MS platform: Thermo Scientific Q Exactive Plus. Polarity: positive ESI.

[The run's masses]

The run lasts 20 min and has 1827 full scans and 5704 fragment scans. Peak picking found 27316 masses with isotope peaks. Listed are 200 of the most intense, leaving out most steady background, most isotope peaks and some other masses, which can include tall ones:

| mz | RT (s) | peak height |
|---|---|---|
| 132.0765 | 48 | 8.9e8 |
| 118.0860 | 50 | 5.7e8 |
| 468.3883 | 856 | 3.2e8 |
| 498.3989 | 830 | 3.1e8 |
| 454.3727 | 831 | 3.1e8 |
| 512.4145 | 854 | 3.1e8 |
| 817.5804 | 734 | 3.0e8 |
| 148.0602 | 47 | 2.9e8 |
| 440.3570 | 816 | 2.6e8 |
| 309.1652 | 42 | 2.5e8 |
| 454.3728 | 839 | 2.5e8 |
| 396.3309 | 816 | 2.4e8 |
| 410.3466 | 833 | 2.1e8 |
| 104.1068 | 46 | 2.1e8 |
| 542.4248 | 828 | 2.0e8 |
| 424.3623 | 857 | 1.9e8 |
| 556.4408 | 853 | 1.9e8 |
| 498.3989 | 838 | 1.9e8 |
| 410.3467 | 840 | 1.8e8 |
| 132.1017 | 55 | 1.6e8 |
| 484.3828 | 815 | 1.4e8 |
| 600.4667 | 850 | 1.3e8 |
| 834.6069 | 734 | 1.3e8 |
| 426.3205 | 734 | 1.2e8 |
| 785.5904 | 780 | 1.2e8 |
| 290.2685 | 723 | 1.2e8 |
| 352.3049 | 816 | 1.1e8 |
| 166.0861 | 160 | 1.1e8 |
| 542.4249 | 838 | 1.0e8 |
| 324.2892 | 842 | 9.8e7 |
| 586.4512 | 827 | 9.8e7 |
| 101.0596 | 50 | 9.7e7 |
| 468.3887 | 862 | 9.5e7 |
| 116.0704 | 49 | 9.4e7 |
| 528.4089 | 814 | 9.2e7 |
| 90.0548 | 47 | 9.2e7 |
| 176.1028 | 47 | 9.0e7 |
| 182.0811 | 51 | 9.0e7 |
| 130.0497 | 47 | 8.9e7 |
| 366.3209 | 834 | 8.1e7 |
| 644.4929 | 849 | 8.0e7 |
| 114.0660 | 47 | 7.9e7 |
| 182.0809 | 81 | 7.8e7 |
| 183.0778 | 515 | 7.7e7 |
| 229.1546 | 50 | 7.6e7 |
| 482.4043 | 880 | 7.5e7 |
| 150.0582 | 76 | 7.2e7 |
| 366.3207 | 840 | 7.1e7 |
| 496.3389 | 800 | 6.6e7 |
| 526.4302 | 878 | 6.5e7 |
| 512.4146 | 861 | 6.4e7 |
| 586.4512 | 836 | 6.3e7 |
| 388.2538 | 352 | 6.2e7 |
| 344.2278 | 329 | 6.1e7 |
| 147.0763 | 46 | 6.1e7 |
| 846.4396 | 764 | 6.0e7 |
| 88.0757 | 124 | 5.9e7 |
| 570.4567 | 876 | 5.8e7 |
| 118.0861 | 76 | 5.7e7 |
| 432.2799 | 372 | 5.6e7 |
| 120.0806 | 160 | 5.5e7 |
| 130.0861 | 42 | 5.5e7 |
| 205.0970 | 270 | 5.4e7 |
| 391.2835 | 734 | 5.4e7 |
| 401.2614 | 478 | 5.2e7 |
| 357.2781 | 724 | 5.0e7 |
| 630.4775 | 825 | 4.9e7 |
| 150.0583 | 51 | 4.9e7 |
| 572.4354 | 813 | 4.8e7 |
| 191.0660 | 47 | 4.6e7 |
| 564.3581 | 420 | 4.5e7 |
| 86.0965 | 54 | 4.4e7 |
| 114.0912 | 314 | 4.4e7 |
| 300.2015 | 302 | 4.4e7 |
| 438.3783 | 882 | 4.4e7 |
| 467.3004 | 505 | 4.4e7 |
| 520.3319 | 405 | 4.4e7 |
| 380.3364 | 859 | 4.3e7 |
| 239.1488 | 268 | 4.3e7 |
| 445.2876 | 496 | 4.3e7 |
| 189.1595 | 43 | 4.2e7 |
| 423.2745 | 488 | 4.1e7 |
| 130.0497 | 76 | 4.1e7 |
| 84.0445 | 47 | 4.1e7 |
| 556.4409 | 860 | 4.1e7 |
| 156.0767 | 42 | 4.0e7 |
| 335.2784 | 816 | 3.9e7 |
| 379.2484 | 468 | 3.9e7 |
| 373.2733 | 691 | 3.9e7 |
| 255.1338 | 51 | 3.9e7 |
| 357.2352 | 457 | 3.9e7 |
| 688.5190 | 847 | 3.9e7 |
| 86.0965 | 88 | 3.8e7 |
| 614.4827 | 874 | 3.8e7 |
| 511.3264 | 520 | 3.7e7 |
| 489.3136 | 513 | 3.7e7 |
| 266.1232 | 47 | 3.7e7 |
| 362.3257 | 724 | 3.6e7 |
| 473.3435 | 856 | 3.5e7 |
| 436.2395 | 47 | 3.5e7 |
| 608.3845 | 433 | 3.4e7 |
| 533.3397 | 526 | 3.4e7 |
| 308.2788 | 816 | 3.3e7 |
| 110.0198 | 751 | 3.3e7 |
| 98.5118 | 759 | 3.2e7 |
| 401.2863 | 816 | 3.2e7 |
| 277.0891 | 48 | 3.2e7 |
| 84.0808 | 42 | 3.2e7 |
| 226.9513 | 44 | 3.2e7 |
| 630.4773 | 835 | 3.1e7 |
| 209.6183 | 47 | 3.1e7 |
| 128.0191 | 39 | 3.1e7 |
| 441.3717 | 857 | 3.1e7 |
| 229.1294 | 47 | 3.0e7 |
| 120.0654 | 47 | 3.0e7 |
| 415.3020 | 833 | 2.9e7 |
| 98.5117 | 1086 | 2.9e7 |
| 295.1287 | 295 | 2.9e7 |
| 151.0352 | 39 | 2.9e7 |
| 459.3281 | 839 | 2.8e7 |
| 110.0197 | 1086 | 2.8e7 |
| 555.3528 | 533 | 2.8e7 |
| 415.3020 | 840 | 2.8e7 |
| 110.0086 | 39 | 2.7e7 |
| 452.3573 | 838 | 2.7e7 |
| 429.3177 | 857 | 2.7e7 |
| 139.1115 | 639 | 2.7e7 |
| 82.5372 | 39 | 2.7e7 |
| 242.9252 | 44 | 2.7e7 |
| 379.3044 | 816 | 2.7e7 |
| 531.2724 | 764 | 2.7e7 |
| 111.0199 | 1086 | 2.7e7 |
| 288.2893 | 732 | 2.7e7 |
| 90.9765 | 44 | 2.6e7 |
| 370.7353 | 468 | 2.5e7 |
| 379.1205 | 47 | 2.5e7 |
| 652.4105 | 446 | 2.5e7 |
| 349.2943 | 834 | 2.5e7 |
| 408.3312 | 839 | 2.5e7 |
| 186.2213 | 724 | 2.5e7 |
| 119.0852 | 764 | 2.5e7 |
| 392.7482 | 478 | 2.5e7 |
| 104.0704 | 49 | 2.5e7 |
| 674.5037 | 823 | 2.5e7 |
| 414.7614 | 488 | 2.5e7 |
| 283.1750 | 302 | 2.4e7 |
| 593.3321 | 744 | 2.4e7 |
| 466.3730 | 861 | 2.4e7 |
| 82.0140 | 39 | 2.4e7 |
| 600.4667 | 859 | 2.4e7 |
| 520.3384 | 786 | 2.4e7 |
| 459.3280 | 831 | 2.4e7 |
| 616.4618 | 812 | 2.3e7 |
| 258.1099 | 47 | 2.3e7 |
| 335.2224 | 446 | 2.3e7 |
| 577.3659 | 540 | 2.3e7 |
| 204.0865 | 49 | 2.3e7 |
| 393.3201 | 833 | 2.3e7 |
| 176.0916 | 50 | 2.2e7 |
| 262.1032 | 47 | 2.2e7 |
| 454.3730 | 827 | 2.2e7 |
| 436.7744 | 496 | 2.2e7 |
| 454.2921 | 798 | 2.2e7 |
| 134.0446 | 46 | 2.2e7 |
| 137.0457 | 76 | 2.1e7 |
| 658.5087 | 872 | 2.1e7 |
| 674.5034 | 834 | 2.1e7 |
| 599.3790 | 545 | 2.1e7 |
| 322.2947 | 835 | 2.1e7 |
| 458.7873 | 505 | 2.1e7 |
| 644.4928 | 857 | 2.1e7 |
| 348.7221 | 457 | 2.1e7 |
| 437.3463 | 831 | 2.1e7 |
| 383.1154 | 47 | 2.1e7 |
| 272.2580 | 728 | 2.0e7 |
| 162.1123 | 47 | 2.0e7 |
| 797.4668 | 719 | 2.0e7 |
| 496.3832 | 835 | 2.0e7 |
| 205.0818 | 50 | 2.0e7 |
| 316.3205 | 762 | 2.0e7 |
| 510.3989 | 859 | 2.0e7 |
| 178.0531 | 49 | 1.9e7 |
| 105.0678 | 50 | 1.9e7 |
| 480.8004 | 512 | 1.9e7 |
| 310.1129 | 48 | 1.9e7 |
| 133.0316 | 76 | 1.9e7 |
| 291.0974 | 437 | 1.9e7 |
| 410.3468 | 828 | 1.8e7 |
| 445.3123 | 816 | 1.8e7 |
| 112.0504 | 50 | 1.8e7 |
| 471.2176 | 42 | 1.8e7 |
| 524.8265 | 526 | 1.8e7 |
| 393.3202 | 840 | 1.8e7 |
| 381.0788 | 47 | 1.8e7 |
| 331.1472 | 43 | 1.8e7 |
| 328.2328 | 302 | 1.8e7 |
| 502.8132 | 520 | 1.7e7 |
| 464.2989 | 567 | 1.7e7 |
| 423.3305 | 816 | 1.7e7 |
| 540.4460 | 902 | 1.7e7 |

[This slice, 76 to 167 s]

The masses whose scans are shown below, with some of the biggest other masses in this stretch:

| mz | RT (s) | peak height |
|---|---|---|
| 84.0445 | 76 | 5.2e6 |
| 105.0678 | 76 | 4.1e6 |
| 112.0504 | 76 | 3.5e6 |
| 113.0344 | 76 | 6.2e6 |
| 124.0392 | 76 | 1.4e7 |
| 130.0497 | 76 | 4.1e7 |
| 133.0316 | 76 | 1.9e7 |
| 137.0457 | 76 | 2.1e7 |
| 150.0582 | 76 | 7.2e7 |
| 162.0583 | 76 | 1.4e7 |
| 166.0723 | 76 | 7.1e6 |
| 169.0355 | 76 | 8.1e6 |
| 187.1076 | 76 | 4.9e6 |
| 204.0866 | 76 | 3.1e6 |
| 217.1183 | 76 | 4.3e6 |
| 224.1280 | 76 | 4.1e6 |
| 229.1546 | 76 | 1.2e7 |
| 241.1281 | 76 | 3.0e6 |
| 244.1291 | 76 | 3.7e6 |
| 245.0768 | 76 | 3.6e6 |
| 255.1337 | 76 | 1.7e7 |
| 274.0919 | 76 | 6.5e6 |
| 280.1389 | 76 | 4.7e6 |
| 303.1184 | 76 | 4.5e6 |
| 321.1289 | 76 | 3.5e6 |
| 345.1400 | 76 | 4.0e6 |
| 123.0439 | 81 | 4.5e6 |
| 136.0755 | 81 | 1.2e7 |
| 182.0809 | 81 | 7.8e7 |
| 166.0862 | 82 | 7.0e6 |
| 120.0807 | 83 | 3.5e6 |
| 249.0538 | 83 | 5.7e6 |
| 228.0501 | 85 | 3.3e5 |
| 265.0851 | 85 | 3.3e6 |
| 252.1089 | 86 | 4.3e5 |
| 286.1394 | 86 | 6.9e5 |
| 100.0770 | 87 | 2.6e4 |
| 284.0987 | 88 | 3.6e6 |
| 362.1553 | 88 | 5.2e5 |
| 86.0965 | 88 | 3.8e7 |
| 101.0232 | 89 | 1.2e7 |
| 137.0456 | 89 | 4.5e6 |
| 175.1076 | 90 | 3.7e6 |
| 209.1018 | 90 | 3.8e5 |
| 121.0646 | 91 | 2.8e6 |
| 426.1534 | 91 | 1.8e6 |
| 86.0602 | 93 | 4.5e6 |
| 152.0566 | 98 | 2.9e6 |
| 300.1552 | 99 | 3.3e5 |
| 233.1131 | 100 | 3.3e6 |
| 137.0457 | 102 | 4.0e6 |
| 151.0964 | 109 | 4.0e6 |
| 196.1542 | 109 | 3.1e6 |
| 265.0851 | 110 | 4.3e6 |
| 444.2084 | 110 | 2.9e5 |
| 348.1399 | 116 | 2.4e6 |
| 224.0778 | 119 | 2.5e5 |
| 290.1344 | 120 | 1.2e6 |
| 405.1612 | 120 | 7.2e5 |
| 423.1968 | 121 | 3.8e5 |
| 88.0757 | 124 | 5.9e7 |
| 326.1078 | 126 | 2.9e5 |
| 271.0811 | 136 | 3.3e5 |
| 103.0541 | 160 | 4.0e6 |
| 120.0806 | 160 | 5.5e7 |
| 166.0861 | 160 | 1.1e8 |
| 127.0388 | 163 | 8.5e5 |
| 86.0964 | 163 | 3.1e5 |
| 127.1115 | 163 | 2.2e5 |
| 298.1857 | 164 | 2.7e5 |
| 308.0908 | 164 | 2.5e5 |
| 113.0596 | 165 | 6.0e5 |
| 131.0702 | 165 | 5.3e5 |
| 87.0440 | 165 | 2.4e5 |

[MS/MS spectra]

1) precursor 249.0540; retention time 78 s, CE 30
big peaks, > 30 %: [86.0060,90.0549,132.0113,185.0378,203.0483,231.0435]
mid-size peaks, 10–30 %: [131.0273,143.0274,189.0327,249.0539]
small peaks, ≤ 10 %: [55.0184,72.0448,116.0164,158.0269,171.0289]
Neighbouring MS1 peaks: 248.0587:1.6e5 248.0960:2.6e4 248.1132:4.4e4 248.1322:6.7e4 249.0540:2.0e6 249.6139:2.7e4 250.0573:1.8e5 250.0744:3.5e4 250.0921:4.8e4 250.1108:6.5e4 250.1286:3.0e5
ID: C8H13N2O5S+; most likely C8H12N2O5S as [M+H]+. No structure assigned. Likely class: Carboxylic acids and derivatives.
Peaks:
- 55.0184 C3H3O+
- 86.0060 C3H4NS+
- 90.0549 C3H8NO2+
- 116.0164 C4H6NOS+
- 131.0273 C4H7N2OS+
- 132.0113 C4H6NO2S+
- 143.0274 C5H7N2OS+
- 171.0289 C7H7O5+
- 185.0378 C7H9N2O2S+
- 189.0327 C6H9N2O3S+
- 203.0483 C7H11N2O3S+
- 231.0435 C8H11N2O4S+
- 249.0539 precursor

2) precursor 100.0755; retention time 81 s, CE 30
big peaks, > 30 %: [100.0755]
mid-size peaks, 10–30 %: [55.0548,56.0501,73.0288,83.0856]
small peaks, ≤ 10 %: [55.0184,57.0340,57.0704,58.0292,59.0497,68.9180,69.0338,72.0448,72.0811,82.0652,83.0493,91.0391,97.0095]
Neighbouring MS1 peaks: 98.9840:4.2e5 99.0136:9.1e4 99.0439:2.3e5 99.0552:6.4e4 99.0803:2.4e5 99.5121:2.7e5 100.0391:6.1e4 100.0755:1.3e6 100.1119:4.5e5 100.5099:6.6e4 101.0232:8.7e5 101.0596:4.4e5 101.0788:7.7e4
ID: Composition C5H10NO+; not identified further.
Structure candidates for C5H11NO2 [M+H-H2O]+, most likely first:
- 5-aminopentanoate, NCCCCC(=O)O, p=0.12
- other, p=0.88
Peaks:
- 55.0184 C3H3O+
- 55.0548 C4H7+
- 56.0501 C3H6N+
- 57.0340 C3H5O+
- 58.0292 C2H4NO+
- 59.0497 C3H7O+
- 69.0338 C4H5O+
- 72.0448 C3H6NO+
- 72.0811 C4H10N+
- 82.0652 C5H8N+
- 83.0493 C5H7O+
- 100.0755 precursor

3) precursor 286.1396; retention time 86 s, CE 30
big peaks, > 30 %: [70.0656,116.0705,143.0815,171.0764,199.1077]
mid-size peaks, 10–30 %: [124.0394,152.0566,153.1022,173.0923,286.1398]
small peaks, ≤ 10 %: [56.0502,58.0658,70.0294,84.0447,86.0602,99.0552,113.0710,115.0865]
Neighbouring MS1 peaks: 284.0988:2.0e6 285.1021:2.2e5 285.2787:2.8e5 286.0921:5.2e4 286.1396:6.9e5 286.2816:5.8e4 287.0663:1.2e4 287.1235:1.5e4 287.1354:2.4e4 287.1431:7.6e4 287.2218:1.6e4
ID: C12H20N3O5+; most likely C12H19N3O5 as [M+H]+. No structure assigned.
Structure candidates, most likely first:
- CC=C(NC(=O)C(N)CO)C(=O)N1CCCC1C(=O)O as [M+H]+ (in silico), p=0.06
- Ser-Thr-Pro, CC(O)C(NC(=O)C(N)CO)C(=O)N1CCCC1C(=O)O as [M+H-H2O]+, p=0.06
- other, p=0.88
Peaks:
- 56.0502 C3H6N+
- 58.0658 C3H8N+
- 70.0294 C3H4NO+
- 70.0656 C4H8N+
- 84.0447 C4H6NO+
- 86.0602 C4H8NO+
- 99.0552 C4H7N2O+
- 113.0710 C5H9N2O+
- 115.0865 C5H11N2O+
- 116.0705 C5H10NO2+
- 124.0394 C6H6NO2+
- 143.0815 C6H11N2O2+
- 153.1022 C8H13N2O+
- 171.0764 C7H11N2O3+
- 173.0923 C7H13N2O3+
- 199.1077 C9H15N2O3+
- 286.1398 precursor

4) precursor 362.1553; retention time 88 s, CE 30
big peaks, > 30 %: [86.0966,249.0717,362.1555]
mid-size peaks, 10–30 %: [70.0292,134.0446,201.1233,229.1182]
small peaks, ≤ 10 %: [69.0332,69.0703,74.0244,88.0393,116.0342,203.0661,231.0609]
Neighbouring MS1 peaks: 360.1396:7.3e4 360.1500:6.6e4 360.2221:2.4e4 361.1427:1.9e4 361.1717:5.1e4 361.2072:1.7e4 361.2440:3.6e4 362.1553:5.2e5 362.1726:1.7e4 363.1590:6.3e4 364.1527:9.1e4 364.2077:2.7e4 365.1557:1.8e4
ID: Tentatively Ile-Asp-Asp, CCC(C)C(N)C(=O)NC(CC(=O)O)C(=O)NC(CC(=O)O)C(=O)O or a related isomer (C14H23N3O8, [M+H]+).
Structure candidates for C14H23N3O8 [M+H]+, most likely first:
- Ile-Asp-Asp, CCC(C)C(N)C(=O)NC(CC(=O)O)C(=O)NC(CC(=O)O)C(=O)O, p=0.04
- CC(C)CC(N)C(=O)NC(CC(=O)NC(CC(=O)O)C(=O)O)C(=O)O (in silico), p=0.04
- Leu-Asp-Asp, CC(C)CC(N)C(=O)NC(CC(=O)O)C(=O)NC(CC(=O)O)C(=O)O, p=0.03
- other, p=0.89
Peaks:
- 69.0703 C5H9+
- 70.0292 C3H4NO+
- 86.0966 C5H12N+
- 88.0393 C3H6NO2+
- 116.0342 C4H6NO3+
- 134.0446 C4H8NO4+
- 201.1233 C9H17N2O3+
- 203.0661 C7H11N2O5+
- 229.1182 C10H17N2O4+
- 231.0609 C8H11N2O6+
- 249.0717 C8H13N2O7+
- 362.1555 precursor

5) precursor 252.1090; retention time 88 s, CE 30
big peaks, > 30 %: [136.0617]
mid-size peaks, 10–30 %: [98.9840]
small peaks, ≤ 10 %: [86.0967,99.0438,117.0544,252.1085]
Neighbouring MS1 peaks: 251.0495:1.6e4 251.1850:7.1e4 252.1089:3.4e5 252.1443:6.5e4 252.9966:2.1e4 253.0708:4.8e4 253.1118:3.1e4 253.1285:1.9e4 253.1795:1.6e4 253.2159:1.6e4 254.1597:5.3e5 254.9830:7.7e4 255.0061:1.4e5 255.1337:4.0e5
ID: [M+H]+ of C10H13N5O3; best candidate, uncertain: Deoxyadenosine, Nc1ncnc2c1ncn2C1CC(O)C(CO)O1.
Structure candidates for C10H13N5O3 [M+H]+, most likely first:
- Deoxyadenosine, Nc1ncnc2c1ncn2C1CC(O)C(CO)O1, p=0.54
- 5'-deoxyadenosine, CC1OC(n2cnc3c(N)ncnc32)C(O)C1O, p=0.05
- other, p=0.41
Peaks:
- 99.0438 C5H7O2+
- 117.0544 C5H9O3+
- 136.0617 C5H6N5+
- 252.1085 precursor

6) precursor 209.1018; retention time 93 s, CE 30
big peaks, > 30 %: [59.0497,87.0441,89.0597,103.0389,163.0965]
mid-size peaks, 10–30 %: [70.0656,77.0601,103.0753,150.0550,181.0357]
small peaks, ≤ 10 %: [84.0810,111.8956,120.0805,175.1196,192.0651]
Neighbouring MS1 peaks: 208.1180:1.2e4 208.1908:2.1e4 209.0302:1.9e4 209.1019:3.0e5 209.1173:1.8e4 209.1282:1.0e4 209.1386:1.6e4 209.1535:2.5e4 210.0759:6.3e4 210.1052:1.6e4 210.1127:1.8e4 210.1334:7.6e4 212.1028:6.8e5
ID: Formula only (level 4): C8H16O6, [M+H]+.
Peaks:
- 59.0497 C3H7O+
- 77.0601 C3H9O2+
- 87.0441 C4H7O2+
- 89.0597 C4H9O2+
- 103.0389 C4H7O3+
- 103.0753 C5H11O2+
- 163.0965 C7H15O4+

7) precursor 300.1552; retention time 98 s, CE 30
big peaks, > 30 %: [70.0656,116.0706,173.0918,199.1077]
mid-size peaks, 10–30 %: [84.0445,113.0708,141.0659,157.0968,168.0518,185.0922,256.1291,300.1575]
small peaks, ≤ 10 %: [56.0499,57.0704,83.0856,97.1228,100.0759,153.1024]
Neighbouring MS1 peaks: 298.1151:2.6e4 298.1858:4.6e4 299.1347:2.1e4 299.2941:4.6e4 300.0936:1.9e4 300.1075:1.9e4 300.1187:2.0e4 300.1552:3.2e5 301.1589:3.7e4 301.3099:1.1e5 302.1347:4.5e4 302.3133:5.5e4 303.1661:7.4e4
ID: C13H22N3O5+; most likely C13H21N3O5 as [M+H]+. No structure assigned.
Structure candidates, most likely first:
- Thr-Thr-Pro, CC(O)C(N)C(=O)NC(C(=O)N1CCCC1C(=O)O)C(C)O as [M+H-H2O]+, p=0.15
- CC=C(N)C(=O)NC(C(=O)N1CCCC1C(=O)O)C(C)O as [M+H]+ (in silico), p=0.04
- other, p=0.81
Peaks:
- 56.0499 C3H6N+
- 70.0656 C4H8N+
- 84.0445 C4H6NO+
- 100.0759 C5H10NO+
- 113.0708 C5H9N2O+
- 116.0706 C5H10NO2+
- 141.0659 C6H9N2O2+
- 153.1024 C8H13N2O+
- 157.0968 C7H13N2O2+
- 173.0918 C7H13N2O3+
- 185.0922 C8H13N2O3+
- 199.1077 C9H15N2O3+
- 256.1291 C11H18N3O4+
- 300.1575 precursor

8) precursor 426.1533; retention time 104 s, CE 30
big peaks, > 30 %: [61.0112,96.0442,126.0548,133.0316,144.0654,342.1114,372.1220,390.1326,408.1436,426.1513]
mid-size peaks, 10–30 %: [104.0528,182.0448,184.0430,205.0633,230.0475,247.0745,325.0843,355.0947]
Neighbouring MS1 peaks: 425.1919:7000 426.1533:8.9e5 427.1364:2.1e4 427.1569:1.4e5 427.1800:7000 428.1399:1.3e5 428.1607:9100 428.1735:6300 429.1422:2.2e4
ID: C15H28N3O9S+; most likely C15H27N3O9S as [M+H]+. No structure assigned.
Peaks:
- 61.0112 C2H5S+
- 96.0442 C5H6NO+
- 104.0528 C4H10NS+
- 126.0548 C6H8NO2+
- 133.0316 C5H9O2S+
- 144.0654 C6H10NO3+
- 182.0448 C8H8NO4+
- 184.0430 C8H10NO2S+
- 230.0475 C9H12NO4S+
- 247.0745 C9H15N2O4S+
- 325.0843 C14H17N2O5S+
- 342.1114 C14H20N3O5S+
- 355.0947 C15H19N2O6S+
- 372.1220 C15H22N3O6S+
- 390.1326 C15H24N3O7S+
- 408.1436 C15H26N3O8S+
- 426.1513 precursor

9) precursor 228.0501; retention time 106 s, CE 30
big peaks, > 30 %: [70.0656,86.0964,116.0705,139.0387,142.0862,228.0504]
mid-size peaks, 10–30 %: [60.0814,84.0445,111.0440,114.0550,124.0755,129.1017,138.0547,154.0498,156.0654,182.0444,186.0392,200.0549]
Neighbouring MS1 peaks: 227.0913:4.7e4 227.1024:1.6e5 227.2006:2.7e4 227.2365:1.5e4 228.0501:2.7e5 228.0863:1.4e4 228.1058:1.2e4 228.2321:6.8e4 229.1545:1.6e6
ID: Composition C9H10NO6+; not identified further.
Peaks:
- 84.0445 C4H6NO+
- 111.0440 C6H7O2+
- 114.0550 C5H8NO2+
- 138.0547 C7H8NO2+
- 139.0387 C7H7O3+
- 154.0498 C7H8NO3+
- 156.0654 C7H10NO3+
- 182.0444 C8H8NO4+
- 186.0392 C7H8NO5+
- 200.0549 C8H10NO5+
- 228.0504 precursor

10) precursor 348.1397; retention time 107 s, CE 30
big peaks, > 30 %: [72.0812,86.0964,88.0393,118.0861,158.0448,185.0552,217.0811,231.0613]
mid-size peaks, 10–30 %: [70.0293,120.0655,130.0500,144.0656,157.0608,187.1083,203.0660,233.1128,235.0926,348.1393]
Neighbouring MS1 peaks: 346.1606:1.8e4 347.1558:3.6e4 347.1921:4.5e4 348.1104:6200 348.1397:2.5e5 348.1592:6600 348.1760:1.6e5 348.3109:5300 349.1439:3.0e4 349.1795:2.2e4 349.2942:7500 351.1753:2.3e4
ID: C13H22N3O8+; most likely C13H21N3O8 as [M+H]+. No structure assigned.
Structure candidates for C13H21N3O8 [M+H]+, most likely first:
- Asp-Asp-Val, CC(C)C(NC(=O)C(CC(=O)O)NC(=O)C(N)CC(=O)O)C(=O)O, p=0.47
- other, p=0.53
Peaks:
- 70.0293 C3H4NO+
- 72.0812 C4H10N+
- 86.0964 C5H12N+
- 88.0393 C3H6NO2+
- 118.0861 C5H12NO2+
- 120.0655 C4H10NO3+
- 130.0500 C5H8NO3+
- 144.0656 C6H10NO3+
- 157.0608 C6H9N2O3+
- 158.0448 C6H8NO4+
- 185.0552 C7H9N2O4+
- 187.1083 C8H15N2O3+
- 203.0660 C7H11N2O5+
- 217.0811 C8H13N2O5+
- 231.0613 C8H11N2O6+
- 233.1128 C9H17N2O5+
- 235.0926 C8H15N2O6+
- 348.1393 precursor

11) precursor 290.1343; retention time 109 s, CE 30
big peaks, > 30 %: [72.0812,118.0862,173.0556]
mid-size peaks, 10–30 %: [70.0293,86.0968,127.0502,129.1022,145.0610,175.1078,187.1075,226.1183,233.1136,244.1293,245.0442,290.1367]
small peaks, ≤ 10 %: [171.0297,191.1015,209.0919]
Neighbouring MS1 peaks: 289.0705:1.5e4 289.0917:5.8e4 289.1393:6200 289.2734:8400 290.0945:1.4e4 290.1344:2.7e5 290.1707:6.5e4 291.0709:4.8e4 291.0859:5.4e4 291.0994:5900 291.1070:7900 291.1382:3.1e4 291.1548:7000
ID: C11H20N3O6+; most likely C11H19N3O6 as [M+H]+. No structure assigned.
Structure candidates for C11H19N3O6 [M+H]+, most likely first:
- Asp-Gly-Val, CC(C)C(NC(=O)CNC(=O)C(N)CC(=O)O)C(=O)O, p=0.14
- CC(C)C(NC(=O)CNC(=O)CC(N)C(=O)O)C(=O)O (in silico), p=0.04
- other, p=0.82
Peaks:
- 70.0293 C3H4NO+
- 72.0812 C4H10N+
- 86.0968 C5H12N+
- 118.0862 C5H12NO2+
- 127.0502 C5H7N2O2+
- 129.1022 C6H13N2O+
- 145.0610 C5H9N2O3+
- 173.0556 C6H9N2O4+
- 175.1078 C7H15N2O3+
- 187.1075 C8H15N2O3+
- 191.1015 C7H15N2O4+
- 209.0919 C10H13N2O3+
- 226.1183 C10H16N3O3+
- 233.1136 C9H17N2O5+
- 244.1293 C10H18N3O4+
- 290.1367 precursor

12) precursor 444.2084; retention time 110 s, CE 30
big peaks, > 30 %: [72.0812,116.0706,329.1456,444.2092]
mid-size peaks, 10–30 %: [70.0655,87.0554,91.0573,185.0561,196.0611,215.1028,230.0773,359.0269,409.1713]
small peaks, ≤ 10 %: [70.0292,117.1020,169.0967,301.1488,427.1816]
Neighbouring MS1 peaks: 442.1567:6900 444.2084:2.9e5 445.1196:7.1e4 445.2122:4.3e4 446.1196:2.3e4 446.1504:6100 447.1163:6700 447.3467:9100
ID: C18H30N5O8+; most likely C18H29N5O8 as [M+H]+. No structure assigned.
Structure candidates for C18H29N5O8 [M+H]+, most likely first:
- CC(C)C(N)C(=O)NC(CC(=O)O)C(=O)NC(CC(N)=O)C(=O)N1CCCC1C(=O)O (in silico), p=0.15
- CC(C)C(N)C(=O)NC(CC(N)=O)C(=O)NC(CC(=O)O)C(=O)N1CCCC1C(=O)O (in silico), p=0.03
- other, p=0.82
Peaks:
- 70.0292 C3H4NO+
- 70.0655 C4H8N+
- 72.0812 C4H10N+
- 87.0554 C3H7N2O+
- 116.0706 C5H10NO2+
- 117.1020 C5H13N2O+
- 169.0967 C8H13N2O2+
- 185.0561 C7H9N2O4+
- 215.1028 C9H15N2O4+
- 230.0773 C8H12N3O5+
- 329.1456 C13H21N4O6+
- 409.1713 C18H25N4O7+
- 427.1816 C18H27N4O8+
- 444.2092 precursor

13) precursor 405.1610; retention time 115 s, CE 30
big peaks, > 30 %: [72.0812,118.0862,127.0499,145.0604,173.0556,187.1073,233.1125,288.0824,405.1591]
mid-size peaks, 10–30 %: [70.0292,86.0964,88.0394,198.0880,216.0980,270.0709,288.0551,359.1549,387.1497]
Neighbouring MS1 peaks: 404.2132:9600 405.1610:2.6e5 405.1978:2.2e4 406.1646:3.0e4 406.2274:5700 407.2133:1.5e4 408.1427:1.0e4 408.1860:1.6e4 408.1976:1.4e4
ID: C15H25N4O9+; most likely C15H24N4O9 as [M+H]+. No structure assigned.
Structure candidates for C15H24N4O9 [M+H]+, most likely first:
- CC(C)C(NC(=O)C(CC(=O)O)NC(=O)CNC(=O)C(N)CC(=O)O)C(=O)O (in silico), p=0.08
- CC(C)C(NC(=O)C(CC(=O)O)NC(=O)C(CC(=O)O)NC(=O)CN)C(=O)O (in silico), p=0.03
- other, p=0.89
Peaks:
- 70.0292 C3H4NO+
- 72.0812 C4H10N+
- 86.0964 C5H12N+
- 88.0394 C3H6NO2+
- 118.0862 C5H12NO2+
- 127.0499 C5H7N2O2+
- 145.0604 C5H9N2O3+
- 173.0556 C6H9N2O4+
- 187.1073 C8H15N2O3+
- 198.0880 C8H12N3O3+
- 216.0980 C8H14N3O4+
- 233.1125 C9H17N2O5+
- 270.0709 C10H12N3O6+
- 288.0824 C10H14N3O7+
- 359.1549 C14H23N4O7+
- 387.1497 C15H23N4O8+
- 405.1591 precursor

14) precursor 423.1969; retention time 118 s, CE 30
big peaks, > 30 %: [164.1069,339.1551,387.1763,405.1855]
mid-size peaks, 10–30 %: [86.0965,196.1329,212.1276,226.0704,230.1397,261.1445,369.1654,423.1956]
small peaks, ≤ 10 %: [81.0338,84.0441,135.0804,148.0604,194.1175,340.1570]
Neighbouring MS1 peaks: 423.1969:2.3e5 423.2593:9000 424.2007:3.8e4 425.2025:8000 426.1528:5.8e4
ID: C17H31N2O10+; most likely C17H30N2O10 as [M+H]+. No structure assigned. Likely class: Carboxylic acids and derivatives.
Structure candidates for C17H30N2O10 [M+H]+, most likely first:
- CC(C)CC(NCC(=O)C(O)C(O)C(O)CO)C(=O)NC(CCC(=O)O)C(=O)O (in silico), p=0.14
- N-Fructosyl isoleucylglutamate, CCC(C)C(NCC1(O)OCC(O)C(O)C1O)C(=O)NC(CCC(=O)O)C(=O)O, p=0.05
- CCC(C)C(NCC(=O)C(O)C(O)C(O)CO)C(=O)NC(CCC(=O)O)C(=O)O (in silico), p=0.03
- other, p=0.78
Peaks:
- 81.0338 C5H5O+
- 84.0441 C4H6NO+
- 86.0965 C5H12N+
- 135.0804 C9H11O+
- 148.0604 C5H10NO4+
- 164.1069 C10H14NO+
- 194.1175 C11H16NO2+
- 196.1329 C11H18NO2+
- 212.1276 C11H18NO3+
- 226.0704 C10H12NO5+
- 261.1445 C11H21N2O5+
- 339.1551 C16H23N2O6+
- 369.1654 C17H25N2O7+
- 387.1763 C17H27N2O8+
- 405.1855 C17H29N2O9+
- 423.1956 precursor

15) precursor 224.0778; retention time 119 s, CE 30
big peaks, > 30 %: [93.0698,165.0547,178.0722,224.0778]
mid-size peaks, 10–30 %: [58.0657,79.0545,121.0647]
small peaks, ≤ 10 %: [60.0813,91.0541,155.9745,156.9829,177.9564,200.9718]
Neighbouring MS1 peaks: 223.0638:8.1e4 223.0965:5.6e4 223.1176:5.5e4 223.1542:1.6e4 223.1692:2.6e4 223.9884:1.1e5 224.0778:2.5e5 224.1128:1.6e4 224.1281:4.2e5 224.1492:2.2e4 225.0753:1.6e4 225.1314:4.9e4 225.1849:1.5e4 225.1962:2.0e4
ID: C8H10N5O3+; most likely C8H9N5O3 as [M+H]+. No structure assigned.
Structure candidates for C8H9N5O3 [M+H]+, most likely first:
- 2-[(6-oxo-1,7-dihydropurin-2-yl)amino]propanoic acid, CC(Nc1nc2nc[nH]c2c(=O)[nH]1)C(=O)O, p=0.49
- N2-Carboxyethyl-guanine, O=C(O)CCNc1nc2nc[nH]c2c(=O)[nH]1, p=0.08
- other, p=0.43
Peaks:
- 178.0722 C7H8N5O+
- 224.0778 precursor

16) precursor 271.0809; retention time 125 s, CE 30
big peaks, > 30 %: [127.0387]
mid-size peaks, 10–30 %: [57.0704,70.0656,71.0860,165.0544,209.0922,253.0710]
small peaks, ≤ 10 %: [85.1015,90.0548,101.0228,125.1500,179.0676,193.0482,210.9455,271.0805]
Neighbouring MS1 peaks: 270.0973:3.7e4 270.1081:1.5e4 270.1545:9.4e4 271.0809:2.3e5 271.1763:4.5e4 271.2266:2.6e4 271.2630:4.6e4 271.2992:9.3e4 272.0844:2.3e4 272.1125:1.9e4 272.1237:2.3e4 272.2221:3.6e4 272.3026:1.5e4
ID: By mass alone: 127.0387 C6H7O3+, 101.0228 C4H5O3+, 90.0548 C3H8NO2+, 85.1015 C6H13+, 71.0860 C5H11+, 70.0656 C4H8N+, 57.0704 C4H9+. The spectrum may be mixed.

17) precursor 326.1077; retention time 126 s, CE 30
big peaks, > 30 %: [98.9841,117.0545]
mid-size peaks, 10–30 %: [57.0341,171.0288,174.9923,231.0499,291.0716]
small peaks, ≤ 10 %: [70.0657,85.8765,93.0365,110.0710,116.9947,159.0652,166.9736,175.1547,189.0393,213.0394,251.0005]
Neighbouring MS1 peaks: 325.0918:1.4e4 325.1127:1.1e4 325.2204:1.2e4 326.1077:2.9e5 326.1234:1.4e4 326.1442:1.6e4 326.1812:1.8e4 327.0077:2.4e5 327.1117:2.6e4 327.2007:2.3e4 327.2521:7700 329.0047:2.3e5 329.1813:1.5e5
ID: Losses from the precursor: H2O + NH3 to 291.0716. By mass alone: 159.0652 C7H11O4+, 117.0545 C5H9O3+, 110.0710 C5H8N3+.

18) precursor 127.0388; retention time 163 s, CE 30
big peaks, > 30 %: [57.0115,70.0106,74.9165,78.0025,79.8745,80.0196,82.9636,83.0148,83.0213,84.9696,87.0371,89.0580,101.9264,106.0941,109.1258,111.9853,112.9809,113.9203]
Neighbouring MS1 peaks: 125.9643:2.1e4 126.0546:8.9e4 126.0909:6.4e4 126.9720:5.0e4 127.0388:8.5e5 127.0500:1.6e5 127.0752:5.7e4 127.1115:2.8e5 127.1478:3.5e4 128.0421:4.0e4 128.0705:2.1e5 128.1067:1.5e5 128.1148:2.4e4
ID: Ion formula probably C6H7O3+. This scan alone may not settle the call. Much of the strong signal is not assigned to this ion.

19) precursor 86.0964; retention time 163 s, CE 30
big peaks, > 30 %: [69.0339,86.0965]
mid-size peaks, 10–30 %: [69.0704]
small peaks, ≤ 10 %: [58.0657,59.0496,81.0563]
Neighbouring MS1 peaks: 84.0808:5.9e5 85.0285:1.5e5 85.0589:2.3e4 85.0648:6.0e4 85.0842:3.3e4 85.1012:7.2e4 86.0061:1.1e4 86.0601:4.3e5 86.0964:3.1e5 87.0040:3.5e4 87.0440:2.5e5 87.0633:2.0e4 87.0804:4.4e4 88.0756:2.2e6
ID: Composition C5H12N+; not identified further. This scan alone may not settle the call. The spectrum may be mixed.

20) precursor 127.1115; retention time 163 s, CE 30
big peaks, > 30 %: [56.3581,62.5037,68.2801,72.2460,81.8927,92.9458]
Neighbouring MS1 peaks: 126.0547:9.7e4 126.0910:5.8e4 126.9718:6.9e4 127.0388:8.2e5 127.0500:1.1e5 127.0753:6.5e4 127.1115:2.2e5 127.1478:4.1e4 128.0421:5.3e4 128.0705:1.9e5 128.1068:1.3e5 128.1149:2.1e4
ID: Ion formula probably C8H15O+. This scan alone may not settle the call. Much of the strong signal is not assigned to this ion. The spectrum may be mixed.

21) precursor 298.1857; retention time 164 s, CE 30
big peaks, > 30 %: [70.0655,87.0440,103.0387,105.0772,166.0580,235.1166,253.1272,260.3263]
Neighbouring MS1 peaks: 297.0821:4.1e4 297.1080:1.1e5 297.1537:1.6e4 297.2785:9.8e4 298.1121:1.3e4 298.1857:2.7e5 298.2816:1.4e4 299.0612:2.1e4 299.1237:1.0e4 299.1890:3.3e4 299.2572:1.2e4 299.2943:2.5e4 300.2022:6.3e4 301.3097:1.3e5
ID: Ion formula probably C12H28NO7+. This scan alone may not settle the call.
Peaks:
- 70.0655 C4H8N+
- 87.0440 C4H7O2+
- 103.0387 C4H7O3+
- 235.1166 C10H19O6+
- 253.1272 C10H21O7+

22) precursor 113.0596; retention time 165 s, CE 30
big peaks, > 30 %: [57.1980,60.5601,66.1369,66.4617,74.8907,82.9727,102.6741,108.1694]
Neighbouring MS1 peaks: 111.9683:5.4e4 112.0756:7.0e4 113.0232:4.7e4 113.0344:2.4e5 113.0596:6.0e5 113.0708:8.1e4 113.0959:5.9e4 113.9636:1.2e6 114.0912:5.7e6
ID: Ion formula probably C6H9O2+. This scan alone may not settle the call. Much of the strong signal is not assigned to this ion.

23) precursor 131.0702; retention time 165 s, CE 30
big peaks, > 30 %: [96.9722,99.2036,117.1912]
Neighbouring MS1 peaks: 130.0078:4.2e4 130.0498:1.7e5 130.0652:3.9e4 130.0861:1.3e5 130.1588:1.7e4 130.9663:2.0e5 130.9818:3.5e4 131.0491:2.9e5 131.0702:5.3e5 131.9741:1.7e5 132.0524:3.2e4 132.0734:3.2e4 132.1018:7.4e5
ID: Ion formula probably C6H11O3+. This scan alone may not settle the call. Much of the strong signal is not assigned to this ion. The spectrum may be mixed.

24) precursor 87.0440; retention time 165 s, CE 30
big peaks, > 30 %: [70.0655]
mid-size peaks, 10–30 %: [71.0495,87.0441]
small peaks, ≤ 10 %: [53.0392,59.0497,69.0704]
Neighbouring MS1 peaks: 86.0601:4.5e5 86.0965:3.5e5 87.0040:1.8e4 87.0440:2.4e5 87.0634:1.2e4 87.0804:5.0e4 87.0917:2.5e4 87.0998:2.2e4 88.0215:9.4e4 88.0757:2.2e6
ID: By mass alone: 71.0495 C4H7O+, 59.0497 C3H7O+.

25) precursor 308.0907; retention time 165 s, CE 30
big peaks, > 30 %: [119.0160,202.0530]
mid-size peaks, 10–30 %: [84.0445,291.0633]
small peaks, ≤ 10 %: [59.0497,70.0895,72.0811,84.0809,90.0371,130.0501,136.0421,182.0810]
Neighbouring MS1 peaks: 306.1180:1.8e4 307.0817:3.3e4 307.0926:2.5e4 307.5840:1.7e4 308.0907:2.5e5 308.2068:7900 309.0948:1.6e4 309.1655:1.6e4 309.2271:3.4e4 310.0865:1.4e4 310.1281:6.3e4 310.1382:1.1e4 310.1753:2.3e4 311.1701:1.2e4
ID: C10H18N3O6S+; most likely C10H17N3O6S as [M+H]+. No structure assigned. Likely class: Carboxylic acids and derivatives.
Structure candidates for C10H17N3O6S [M+H]+, most likely first:
- CSCC(NC(=O)CCC(NC(N)=O)C(=O)O)C(=O)O (in silico), p=0.15
- other, p=0.85
Peaks:
- 59.0497 C3H7O+
- 72.0811 C4H10N+
- 84.0445 C4H6NO+
- 84.0809 C5H10N+
- 90.0371 C3H8NS+
- 119.0160 C4H7O2S+
- 130.0501 C5H8NO3+
- 136.0421 C4H10NO2S+
- 202.0530 C8H12NO3S+
- 291.0633 C10H15N2O6S+

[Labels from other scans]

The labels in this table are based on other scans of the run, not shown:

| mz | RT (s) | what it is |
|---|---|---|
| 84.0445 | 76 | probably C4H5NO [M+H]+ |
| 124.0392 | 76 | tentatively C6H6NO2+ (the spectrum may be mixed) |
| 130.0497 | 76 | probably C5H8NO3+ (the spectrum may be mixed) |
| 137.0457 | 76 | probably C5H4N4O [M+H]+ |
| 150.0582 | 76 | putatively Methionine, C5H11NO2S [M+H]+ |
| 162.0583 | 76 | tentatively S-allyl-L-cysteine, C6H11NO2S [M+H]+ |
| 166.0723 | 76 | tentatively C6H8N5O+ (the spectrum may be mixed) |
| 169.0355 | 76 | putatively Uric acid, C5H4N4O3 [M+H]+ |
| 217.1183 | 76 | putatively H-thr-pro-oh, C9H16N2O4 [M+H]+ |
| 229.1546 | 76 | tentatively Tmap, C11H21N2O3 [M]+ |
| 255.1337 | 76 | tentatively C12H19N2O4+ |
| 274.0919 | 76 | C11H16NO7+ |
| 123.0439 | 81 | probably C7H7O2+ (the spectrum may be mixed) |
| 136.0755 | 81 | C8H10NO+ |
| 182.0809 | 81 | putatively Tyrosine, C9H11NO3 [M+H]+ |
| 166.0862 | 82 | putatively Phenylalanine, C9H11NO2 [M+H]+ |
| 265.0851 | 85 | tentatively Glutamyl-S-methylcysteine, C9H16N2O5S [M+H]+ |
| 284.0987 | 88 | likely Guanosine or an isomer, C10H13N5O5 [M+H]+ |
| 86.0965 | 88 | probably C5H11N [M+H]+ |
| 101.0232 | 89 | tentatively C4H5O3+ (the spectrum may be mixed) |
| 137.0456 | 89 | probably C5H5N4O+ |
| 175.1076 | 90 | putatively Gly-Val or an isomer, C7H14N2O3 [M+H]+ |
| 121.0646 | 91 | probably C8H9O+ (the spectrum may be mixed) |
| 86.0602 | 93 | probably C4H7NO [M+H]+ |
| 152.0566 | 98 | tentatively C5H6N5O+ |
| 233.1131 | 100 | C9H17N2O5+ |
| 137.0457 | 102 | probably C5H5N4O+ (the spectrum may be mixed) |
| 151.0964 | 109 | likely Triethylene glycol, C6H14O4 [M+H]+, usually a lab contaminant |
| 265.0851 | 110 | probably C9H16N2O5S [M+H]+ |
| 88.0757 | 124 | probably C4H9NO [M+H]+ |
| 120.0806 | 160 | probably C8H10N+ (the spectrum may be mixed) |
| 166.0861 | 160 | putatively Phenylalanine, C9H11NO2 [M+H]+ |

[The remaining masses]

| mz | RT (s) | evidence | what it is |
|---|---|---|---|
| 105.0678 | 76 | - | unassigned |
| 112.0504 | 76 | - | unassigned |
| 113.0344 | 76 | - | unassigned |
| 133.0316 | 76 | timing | probably [M+H-NH3]+ of the molecule that gives 150.0582 (putatively Methionine) |
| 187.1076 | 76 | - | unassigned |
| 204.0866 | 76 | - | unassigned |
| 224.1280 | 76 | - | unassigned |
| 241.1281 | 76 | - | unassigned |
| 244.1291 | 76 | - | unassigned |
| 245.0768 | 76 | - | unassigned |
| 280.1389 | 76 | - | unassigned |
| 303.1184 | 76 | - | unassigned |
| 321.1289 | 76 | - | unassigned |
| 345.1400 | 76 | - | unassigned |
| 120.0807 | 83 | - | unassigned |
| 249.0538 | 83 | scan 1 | probably C8H12N2O5S [M+H]+ |
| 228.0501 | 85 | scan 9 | C9H10NO6+ |
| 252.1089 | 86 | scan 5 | tentatively Deoxyadenosine, C10H13N5O3 [M+H]+ |
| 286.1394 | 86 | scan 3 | probably C12H19N3O5 [M+H]+ |
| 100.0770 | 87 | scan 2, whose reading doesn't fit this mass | unassigned |
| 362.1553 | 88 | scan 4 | tentatively Ile-Asp-Asp or an isomer, C14H23N3O8 [M+H]+ |
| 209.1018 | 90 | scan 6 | probably C8H16O6 [M+H]+ |
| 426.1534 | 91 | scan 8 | probably C15H27N3O9S [M+H]+ |
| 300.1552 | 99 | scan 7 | probably C13H21N3O5 [M+H]+ |
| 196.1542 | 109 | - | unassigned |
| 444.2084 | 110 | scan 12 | probably C18H29N5O8 [M+H]+ |
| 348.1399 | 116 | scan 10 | probably C13H21N3O8 [M+H]+ |
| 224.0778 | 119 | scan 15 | probably C8H9N5O3 [M+H]+ |
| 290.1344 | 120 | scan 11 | probably C11H19N3O6 [M+H]+ |
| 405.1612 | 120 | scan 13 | probably C15H24N4O9 [M+H]+ |
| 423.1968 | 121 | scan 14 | probably C17H30N2O10 [M+H]+ |
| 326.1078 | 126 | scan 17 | unassigned |
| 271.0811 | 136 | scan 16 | unassigned |
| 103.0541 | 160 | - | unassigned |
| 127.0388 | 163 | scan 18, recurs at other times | tentatively C6H7O3+ (the spectrum may be mixed) (perhaps background, or a peak's tail) |
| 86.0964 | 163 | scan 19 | probably C5H12N+ (the spectrum may be mixed) |
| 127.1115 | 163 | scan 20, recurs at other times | tentatively C8H15O+ (the spectrum may be mixed) (perhaps background, or a peak's tail) |
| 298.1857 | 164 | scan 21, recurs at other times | tentatively C12H28NO7+ (perhaps background, or a peak's tail) |
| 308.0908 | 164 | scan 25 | probably C10H17N3O6S [M+H]+ |
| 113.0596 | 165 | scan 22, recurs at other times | tentatively C6H9O2+ (the spectrum may be mixed) (perhaps background, or a peak's tail) |
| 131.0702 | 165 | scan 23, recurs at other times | tentatively C6H11O3+ (the spectrum may be mixed) (perhaps background, or a peak's tail) |
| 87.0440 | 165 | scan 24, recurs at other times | unassigned (perhaps background, or a peak's tail) |

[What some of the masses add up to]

- At 76 s, 2 masses probably come from one molecule, putatively Methionine (C5H11NO2S): 150.0582 [M+H]+ and 133.0316 [M+H-NH3]+.